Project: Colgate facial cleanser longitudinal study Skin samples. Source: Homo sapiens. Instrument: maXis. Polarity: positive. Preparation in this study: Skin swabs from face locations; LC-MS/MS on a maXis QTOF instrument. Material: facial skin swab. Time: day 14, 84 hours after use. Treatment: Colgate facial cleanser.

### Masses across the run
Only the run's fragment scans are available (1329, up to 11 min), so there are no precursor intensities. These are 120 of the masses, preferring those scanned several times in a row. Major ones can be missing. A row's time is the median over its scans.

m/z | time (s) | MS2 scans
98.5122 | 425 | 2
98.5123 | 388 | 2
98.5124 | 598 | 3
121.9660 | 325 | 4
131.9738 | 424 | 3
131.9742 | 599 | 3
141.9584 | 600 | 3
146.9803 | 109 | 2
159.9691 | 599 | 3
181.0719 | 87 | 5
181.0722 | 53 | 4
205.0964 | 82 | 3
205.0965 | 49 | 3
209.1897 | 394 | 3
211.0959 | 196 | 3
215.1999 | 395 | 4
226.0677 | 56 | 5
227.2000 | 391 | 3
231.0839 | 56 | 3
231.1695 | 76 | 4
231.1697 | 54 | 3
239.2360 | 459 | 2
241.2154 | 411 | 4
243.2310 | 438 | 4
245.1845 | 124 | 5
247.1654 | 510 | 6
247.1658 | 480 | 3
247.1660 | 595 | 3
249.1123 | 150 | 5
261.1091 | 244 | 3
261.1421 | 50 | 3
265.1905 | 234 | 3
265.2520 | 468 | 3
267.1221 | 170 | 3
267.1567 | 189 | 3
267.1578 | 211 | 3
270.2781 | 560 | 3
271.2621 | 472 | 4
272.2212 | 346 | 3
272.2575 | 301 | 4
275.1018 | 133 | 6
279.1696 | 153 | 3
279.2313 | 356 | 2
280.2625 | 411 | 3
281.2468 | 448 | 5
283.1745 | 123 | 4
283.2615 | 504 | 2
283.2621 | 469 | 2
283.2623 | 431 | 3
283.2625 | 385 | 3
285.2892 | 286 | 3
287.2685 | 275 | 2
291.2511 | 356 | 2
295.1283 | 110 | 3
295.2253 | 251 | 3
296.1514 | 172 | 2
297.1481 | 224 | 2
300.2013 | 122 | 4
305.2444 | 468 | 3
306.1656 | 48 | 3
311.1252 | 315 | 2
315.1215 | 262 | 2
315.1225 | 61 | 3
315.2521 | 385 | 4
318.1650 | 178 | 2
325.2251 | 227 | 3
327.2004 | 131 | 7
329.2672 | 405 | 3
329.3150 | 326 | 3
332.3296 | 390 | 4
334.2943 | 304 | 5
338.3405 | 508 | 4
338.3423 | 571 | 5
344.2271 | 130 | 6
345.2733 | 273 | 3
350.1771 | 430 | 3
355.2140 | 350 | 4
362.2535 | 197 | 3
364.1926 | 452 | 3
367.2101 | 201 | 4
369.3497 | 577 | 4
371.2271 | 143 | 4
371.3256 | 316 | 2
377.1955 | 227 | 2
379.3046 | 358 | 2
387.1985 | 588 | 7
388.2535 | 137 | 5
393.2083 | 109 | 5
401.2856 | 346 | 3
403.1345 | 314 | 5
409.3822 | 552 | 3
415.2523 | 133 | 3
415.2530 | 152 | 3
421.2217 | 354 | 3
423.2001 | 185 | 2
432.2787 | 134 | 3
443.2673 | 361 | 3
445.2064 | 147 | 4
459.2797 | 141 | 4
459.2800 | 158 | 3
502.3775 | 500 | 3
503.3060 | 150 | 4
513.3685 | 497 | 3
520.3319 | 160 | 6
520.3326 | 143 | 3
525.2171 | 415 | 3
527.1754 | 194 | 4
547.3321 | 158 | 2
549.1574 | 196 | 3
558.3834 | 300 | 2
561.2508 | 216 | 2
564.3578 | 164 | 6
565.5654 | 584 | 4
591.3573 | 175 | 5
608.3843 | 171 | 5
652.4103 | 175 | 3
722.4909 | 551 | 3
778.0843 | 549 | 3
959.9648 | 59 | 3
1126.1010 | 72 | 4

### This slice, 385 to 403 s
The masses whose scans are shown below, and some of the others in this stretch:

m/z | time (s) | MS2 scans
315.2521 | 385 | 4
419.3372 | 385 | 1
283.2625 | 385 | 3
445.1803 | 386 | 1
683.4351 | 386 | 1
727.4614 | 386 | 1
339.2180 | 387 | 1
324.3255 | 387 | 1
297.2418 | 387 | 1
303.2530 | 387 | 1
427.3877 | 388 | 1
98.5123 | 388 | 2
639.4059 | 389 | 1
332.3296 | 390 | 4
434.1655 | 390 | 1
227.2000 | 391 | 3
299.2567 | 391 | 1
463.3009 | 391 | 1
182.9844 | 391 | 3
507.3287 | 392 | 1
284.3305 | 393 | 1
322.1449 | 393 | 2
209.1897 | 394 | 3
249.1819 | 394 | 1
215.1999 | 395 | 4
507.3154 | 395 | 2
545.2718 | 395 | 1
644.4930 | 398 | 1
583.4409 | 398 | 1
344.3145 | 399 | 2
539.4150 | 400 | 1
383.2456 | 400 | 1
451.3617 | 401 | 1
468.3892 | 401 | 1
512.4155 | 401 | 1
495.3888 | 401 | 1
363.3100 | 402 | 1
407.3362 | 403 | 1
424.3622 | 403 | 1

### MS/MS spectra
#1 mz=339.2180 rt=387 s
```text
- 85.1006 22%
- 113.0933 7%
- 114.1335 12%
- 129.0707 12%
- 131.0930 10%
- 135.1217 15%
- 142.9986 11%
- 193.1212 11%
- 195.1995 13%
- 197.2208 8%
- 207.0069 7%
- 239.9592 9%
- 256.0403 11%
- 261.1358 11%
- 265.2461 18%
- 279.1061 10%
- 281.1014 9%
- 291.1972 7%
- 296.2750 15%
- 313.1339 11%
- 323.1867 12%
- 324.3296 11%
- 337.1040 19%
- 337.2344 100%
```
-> Ion formula probably C16H35O5S+. A better scan would help confirm this. Much of the strong signal is not assigned to this ion.

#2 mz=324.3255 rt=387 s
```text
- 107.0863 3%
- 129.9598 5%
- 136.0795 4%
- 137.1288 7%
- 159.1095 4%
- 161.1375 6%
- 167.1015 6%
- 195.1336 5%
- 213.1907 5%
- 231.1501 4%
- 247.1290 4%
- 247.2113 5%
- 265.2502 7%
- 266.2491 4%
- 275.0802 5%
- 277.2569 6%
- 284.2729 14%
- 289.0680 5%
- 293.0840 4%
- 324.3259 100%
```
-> Ion formula probably C21H42NO+. A better scan would help confirm this.

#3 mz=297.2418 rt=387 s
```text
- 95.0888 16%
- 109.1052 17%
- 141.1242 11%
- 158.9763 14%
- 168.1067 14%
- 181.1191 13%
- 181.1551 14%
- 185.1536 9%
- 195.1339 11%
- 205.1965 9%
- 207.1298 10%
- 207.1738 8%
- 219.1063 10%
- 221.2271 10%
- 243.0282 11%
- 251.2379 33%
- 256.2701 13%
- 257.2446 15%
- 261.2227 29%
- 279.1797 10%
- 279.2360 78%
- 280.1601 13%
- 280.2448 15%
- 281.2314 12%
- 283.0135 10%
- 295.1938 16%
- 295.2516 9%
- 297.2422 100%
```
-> Composition C18H33O3+; not identified further. Much of the strong signal is not assigned to this ion.

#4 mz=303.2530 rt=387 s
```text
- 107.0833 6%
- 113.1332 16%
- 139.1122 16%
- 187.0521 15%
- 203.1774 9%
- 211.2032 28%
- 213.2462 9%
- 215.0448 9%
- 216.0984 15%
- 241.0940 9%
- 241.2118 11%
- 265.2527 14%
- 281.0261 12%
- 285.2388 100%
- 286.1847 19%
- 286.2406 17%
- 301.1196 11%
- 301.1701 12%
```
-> Composition C17H35O4+; not identified further.

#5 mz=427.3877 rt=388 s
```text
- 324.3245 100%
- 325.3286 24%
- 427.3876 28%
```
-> Tentatively carboxymethyl-dimethyl-[3-(octadecanoylamino)propyl]azanium, CCCCCCCCCCCCCCCCCC(=O)NCCC[N+](C)(C)CC(=O)[O-] or a related isomer (C25H50N2O3, [M+H]+). (p = 0.60).
Fragment ions: 324.3245 = C21H42NO+ | 427.3876 = C25H51N2O3+ (precursor)

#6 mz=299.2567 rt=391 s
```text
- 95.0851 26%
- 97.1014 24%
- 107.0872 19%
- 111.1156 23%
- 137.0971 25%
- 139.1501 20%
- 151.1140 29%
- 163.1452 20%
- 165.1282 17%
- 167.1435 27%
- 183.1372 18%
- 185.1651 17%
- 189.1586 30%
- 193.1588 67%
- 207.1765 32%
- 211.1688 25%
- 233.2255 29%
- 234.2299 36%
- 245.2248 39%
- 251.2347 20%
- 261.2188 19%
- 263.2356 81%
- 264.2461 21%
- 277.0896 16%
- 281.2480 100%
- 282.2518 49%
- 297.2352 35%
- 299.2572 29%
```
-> Composition C18H35O3+; not identified further.

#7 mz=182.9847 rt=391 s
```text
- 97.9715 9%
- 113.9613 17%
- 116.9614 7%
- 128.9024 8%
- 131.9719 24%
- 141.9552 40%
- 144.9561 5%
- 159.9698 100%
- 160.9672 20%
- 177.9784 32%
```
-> Likely inorganic or metal-containing ion. (p = 0.80)

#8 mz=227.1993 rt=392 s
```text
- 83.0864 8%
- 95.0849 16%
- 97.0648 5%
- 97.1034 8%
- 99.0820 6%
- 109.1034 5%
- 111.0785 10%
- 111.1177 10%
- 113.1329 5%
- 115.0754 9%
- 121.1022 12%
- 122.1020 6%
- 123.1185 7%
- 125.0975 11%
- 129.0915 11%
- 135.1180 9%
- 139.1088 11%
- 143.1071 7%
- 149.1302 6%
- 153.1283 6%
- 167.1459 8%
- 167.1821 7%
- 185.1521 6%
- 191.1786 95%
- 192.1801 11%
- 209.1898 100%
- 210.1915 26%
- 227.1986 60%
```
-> Tentatively delta-Tetradecalactone, CCCCCCCCCC1CCCC(=O)O1 or a related isomer (C14H26O2, [M+H]+). (p = 0.51). Likely class: Lactones.
Fragment ions: 83.0864 = C6H11+ | 95.0849 = C7H11+ | 97.0648 = C6H9O+ | 111.1177 = C8H15+ | 113.1329 = C8H17+ | 115.0754 = C6H11O2+ | 121.1022 = C9H13+ | 129.0915 = C7H13O2+ loss of C7H14 | 143.1071 = C8H15O2+ loss of C6H12 | 153.1283 = C10H17O+ loss of C4H10O | 185.1521 = C11H21O2+ loss of C3H6 | 191.1786 = C14H23+ loss of 2 H2O | 209.1898 = C14H25O+ loss of H2O | 227.1986 = C14H27O2+ (precursor)
Candidates for C14H26O2 [M+H]+, with the chance of each: delta-Tetradecalactone, CCCCCCCCCC1CCCC(=O)O1 36% | gamma-Tetradecalactone, CCCCCCCCCCC1CCC(=O)O1 7% | 8-heptyloxocan-2-one, CCCCCCCC1CCCCCC(=O)O1 4% | not listed 53%

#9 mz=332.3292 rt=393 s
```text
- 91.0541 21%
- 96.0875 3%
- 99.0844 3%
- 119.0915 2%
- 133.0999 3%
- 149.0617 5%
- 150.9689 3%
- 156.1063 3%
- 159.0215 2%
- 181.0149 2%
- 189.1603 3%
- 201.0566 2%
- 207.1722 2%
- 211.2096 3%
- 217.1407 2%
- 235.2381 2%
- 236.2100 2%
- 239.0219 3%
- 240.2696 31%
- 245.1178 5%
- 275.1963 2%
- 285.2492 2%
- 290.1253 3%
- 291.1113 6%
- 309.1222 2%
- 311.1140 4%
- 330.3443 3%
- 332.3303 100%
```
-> Tentatively Benzyl-dimethyl-tetradecylammonium, CCCCCCCCCCCCCC[N+](C)(C)Cc1ccccc1 or a related isomer (C23H42N, [M]+). (p = 0.61). Likely class: Benzene and substituted derivatives.
Fragment ions: 91.0541 = C7H7+ | 133.0999 = C10H13+ | 240.2696 = C16H34N+ loss of C7H8 | 332.3303 = C23H42N+ (precursor)

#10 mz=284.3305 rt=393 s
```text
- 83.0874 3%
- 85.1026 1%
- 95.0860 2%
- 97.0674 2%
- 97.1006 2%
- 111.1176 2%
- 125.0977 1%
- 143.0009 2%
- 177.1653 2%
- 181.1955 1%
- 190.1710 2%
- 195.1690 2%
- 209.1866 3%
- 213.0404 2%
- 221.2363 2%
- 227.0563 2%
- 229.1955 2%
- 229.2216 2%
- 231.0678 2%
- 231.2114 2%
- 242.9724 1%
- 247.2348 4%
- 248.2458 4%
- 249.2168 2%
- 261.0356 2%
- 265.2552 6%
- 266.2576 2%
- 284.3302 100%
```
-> Ion formula probably C19H42N+. A better scan would help confirm this.

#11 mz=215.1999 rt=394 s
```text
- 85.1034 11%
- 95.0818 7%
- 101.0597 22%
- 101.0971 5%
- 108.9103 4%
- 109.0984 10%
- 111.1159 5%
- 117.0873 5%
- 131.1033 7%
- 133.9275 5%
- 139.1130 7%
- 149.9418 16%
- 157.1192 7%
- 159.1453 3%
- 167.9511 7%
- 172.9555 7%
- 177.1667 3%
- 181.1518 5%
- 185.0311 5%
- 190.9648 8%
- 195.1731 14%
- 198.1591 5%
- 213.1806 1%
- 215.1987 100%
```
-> Ion C13H27O2+, likely [M+H]+ of C13H26O2; structure open.

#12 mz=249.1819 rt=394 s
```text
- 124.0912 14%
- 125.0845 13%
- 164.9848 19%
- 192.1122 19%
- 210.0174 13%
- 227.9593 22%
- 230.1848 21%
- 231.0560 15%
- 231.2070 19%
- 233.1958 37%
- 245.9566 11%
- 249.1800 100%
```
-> Appears at about the same time as scan 8, and the two masses fit one molecule, C14H26O2, as [M+H]+ there and [M+Na]+ here. That would make the ion C14H26NaO2+.

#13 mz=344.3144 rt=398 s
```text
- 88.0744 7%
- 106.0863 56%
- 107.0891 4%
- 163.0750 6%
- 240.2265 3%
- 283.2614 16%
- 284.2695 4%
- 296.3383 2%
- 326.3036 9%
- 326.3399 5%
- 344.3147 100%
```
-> Likely N,N-bis(2-hydroxyethyl)hexadecanamide, CCCCCCCCCCCCCCCC(=O)N(CCO)CCO or a close isomer (C20H41NO3, [M+H]+). (p = 0.75). Likely class: Fatty Acyls.
Fragment ions: 88.0744 = C4H10NO+ | 106.0863 = C4H12NO2+ | 283.2614 = C18H35O2+ loss of C2H7NO | 326.3036 = C20H40NO2+ loss of H2O | 344.3147 = C20H42NO3+ (precursor)

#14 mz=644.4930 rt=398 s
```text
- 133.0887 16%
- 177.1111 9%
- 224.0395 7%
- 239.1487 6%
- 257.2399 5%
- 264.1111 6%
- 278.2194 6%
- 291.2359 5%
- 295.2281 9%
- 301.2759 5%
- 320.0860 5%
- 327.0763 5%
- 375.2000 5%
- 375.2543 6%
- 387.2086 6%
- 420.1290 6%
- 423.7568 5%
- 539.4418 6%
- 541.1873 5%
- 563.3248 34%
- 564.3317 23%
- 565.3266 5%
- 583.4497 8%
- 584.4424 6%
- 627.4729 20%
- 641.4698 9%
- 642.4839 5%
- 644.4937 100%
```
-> Ion formula probably C32H70NO11+.

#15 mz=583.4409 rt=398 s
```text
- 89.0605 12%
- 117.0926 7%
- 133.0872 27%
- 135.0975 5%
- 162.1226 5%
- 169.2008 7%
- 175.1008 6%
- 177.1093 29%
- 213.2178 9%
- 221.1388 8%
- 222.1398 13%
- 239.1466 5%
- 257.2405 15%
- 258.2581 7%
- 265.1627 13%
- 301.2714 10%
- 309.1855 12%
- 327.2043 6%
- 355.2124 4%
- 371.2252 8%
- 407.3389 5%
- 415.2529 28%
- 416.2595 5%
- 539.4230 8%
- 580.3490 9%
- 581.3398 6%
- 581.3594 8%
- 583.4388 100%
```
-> Composition C30H63O10+; not identified further.

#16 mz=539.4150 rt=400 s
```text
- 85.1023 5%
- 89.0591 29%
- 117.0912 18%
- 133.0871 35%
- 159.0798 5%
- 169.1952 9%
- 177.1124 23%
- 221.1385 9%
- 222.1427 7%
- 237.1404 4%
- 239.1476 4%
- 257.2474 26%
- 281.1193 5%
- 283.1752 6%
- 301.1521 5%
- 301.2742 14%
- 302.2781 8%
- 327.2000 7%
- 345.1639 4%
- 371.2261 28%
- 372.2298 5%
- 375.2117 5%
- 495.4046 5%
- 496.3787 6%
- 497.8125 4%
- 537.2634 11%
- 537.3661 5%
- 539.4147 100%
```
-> Ion C28H59O9+, likely [M+H]+ of C28H58O9; structure open. (p = 0.90). Likely class: Organooxygen compounds.
Fragment ions: 85.1023 = C6H13+ | 89.0591 = C4H9O2+ | 117.0912 = C6H13O2+ | 159.0798 = C11H11O+ | 169.1952 = C12H25+ | 177.1124 = C8H17O4+ | 221.1385 = C10H21O5+ | 239.1476 = C10H23O6+ | 257.2474 = C16H33O2+ | 283.1752 = C12H27O7+ | 301.2742 = C18H37O3+ | 327.2000 = C14H31O8+ | 371.2261 = C16H35O9+ | 539.4147 = C28H59O9+ (precursor)
Candidates for C28H58O9 [M+H]+, with the chance of each: Octaethylene glycol monododecyl ether, CCCCCCCCCCCCOCCOCCOCCOCCOCCOCCOCCOCCO 46% | CCCCCCOCCOCCOCCOCCOCCOCCOCCOCCOCCCCCC 12% | CCCCCCCOCCOCCOCCOCCOCCOCCOCCOCCOCCCCC 5% | CCCCCCCCCCCCC(O)COCCOCCOCCOCCOCCOCCOCCO 4% | not listed 33%

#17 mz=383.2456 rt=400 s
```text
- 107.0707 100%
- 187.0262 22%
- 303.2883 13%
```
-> Likely 2-(2-tetradecoxyethoxy)ethyl hydrogen sulfate, CCCCCCCCCCCCCCOCCOCCOS(=O)(=O)O or a close isomer (C18H38O6S, [M+H]+). (p = 0.75). Likely class: Organic sulfuric acids and derivatives.
Fragment ions: 107.0707 = C4H11O3+ | 187.0262 = C4H11O6S+ | 303.2883 = C18H39O3+ loss of SO3

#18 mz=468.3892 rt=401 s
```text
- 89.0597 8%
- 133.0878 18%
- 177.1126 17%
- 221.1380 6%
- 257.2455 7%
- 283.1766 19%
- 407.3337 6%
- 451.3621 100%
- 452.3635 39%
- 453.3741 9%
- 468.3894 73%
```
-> Tentatively Hexaethylene glycol monododecyl ether, CCCCCCCCCCCCOCCOCCOCCOCCOCCOCCO or a related isomer (C24H50O7, [M+NH4]+). (p = 0.69). Likely class: Organooxygen compounds.
Fragment ions: 257.2455 = C16H33O2+ | 283.1766 = C12H27O7+ | 407.3337 = C22H47O6+ loss of C2H7NO | 451.3621 = C24H51O7+ loss of NH3 | 468.3894 = C24H54NO7+ (precursor)

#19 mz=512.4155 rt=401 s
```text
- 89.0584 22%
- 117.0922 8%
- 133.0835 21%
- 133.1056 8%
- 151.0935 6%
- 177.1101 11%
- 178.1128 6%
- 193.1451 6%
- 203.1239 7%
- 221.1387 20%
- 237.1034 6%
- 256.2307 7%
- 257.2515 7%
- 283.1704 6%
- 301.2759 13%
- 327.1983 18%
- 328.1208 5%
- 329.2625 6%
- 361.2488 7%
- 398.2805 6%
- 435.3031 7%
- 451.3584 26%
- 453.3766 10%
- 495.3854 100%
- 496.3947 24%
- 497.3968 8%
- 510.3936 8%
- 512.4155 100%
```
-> Ion formula probably C26H58NO8+. (p = 0.58).
Fragment ions: 89.0584 = C4H9O2+ | 221.1387 = C10H21O5+ | 327.1983 = C14H31O8+ | 495.3854 = C26H55O8+ loss of NH3 | 512.4155 = C26H58NO8+ (precursor)
Candidates for C26H54O8 [M+NH4]+, with the chance of each: Dodecylheptaglycol, CCCCCCCCCCCCOCCOCCOCCOCCOCCOCCOCCO 38% | not listed 62%

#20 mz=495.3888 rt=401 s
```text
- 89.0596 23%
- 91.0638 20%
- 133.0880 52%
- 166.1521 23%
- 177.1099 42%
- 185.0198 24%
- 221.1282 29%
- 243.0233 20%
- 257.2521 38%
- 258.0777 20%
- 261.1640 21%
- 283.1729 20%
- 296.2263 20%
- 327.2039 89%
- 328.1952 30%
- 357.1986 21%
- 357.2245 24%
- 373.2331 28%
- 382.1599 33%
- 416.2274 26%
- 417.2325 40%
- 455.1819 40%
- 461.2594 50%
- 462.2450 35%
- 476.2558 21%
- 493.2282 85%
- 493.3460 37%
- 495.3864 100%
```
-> Ion formula probably C26H55O8+. Much of the strong signal is not assigned to this ion.

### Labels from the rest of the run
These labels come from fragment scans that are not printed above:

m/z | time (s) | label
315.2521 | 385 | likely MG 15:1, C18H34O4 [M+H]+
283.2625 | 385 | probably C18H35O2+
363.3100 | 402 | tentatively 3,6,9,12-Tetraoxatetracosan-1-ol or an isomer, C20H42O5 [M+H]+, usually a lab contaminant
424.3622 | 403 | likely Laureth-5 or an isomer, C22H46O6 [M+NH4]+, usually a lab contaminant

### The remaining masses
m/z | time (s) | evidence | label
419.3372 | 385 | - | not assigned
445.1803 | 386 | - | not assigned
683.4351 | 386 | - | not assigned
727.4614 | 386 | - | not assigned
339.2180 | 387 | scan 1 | tentatively C16H35O5S+ (the spectrum may be mixed)
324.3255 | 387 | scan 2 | tentatively C21H42NO+
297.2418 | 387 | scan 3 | probably C18H33O3+ (the spectrum may be mixed)
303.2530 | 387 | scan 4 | probably C17H35O4+
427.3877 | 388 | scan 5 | tentatively carboxymethyl-dimethyl-[3-(octadecanoylamino)propyl]azanium or an isomer, C25H50N2O3 [M+H]+, usually a lab contaminant
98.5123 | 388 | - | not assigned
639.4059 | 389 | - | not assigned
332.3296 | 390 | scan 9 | tentatively Benzyl-dimethyl-tetradecylammonium or an isomer, C23H42N [M]+, usually a lab contaminant
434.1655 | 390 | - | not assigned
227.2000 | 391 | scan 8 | tentatively delta-Tetradecalactone or an isomer, C14H26O2 [M+H]+
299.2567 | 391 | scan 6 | probably C18H35O3+
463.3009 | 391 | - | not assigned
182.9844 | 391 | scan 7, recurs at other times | probably an inorganic or metal-containing ion (perhaps background, or a peak's tail)
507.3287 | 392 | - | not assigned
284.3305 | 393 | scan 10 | tentatively C19H42N+
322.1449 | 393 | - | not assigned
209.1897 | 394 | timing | probably [M+H-H2O]+ of the molecule that gives 227.2000 (tentatively delta-Tetradecalactone or an isomer)
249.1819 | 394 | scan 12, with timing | probably [M+Na]+ of the molecule that gives 227.2000 (tentatively delta-Tetradecalactone or an isomer)
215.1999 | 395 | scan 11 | probably C13H26O2 [M+H]+
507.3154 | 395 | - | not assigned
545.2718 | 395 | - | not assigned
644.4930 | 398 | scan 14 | tentatively C32H70NO11+
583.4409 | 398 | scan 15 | probably C30H63O10+, in a PEG-type series, so probably a contaminant
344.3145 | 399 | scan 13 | likely N,N-bis(2-hydroxyethyl)hexadecanamide or an isomer, C20H41NO3 [M+H]+, usually a lab contaminant
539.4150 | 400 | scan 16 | probably C28H58O9 [M+H]+, in a PEG-type series, so probably a contaminant
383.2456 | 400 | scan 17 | likely 2-(2-tetradecoxyethoxy)ethyl hydrogen sulfate or an isomer, C18H38O6S [M+H]+, usually a lab contaminant
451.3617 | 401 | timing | probably [M+H]+ of the molecule that gives 468.3892 (tentatively Hexaethylene glycol monododecyl ether or an isomer), usually a lab contaminant
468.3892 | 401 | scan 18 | tentatively Hexaethylene glycol monododecyl ether or an isomer, C24H50O7 [M+NH4]+, usually a lab contaminant
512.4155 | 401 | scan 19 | tentatively C26H58NO8+
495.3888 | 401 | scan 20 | tentatively C26H55O8+ (the spectrum may be mixed), in a PEG-type series, so probably a contaminant
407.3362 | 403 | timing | probably [M+H]+ of the molecule that gives 424.3622 (likely Laureth-5 or an isomer), usually a lab contaminant

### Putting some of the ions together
- At 391 s, 3 masses probably come from one molecule, tentatively delta-Tetradecalactone or an isomer (C14H26O2): 227.2000 [M+H]+, 249.1819 [M+Na]+ and 209.1897 [M+H-H2O]+.
- At 401 s, 2 masses probably come from one molecule, tentatively Hexaethylene glycol monododecyl ether or an isomer (C24H50O7), usually a lab contaminant: 468.3892 [M+NH4]+ and 451.3617 [M+H]+.
- At 403 s, 2 masses probably come from one molecule, likely Laureth-5 or an isomer (C22H46O6), usually a lab contaminant: 424.3622 [M+NH4]+ and 407.3362 [M+H]+.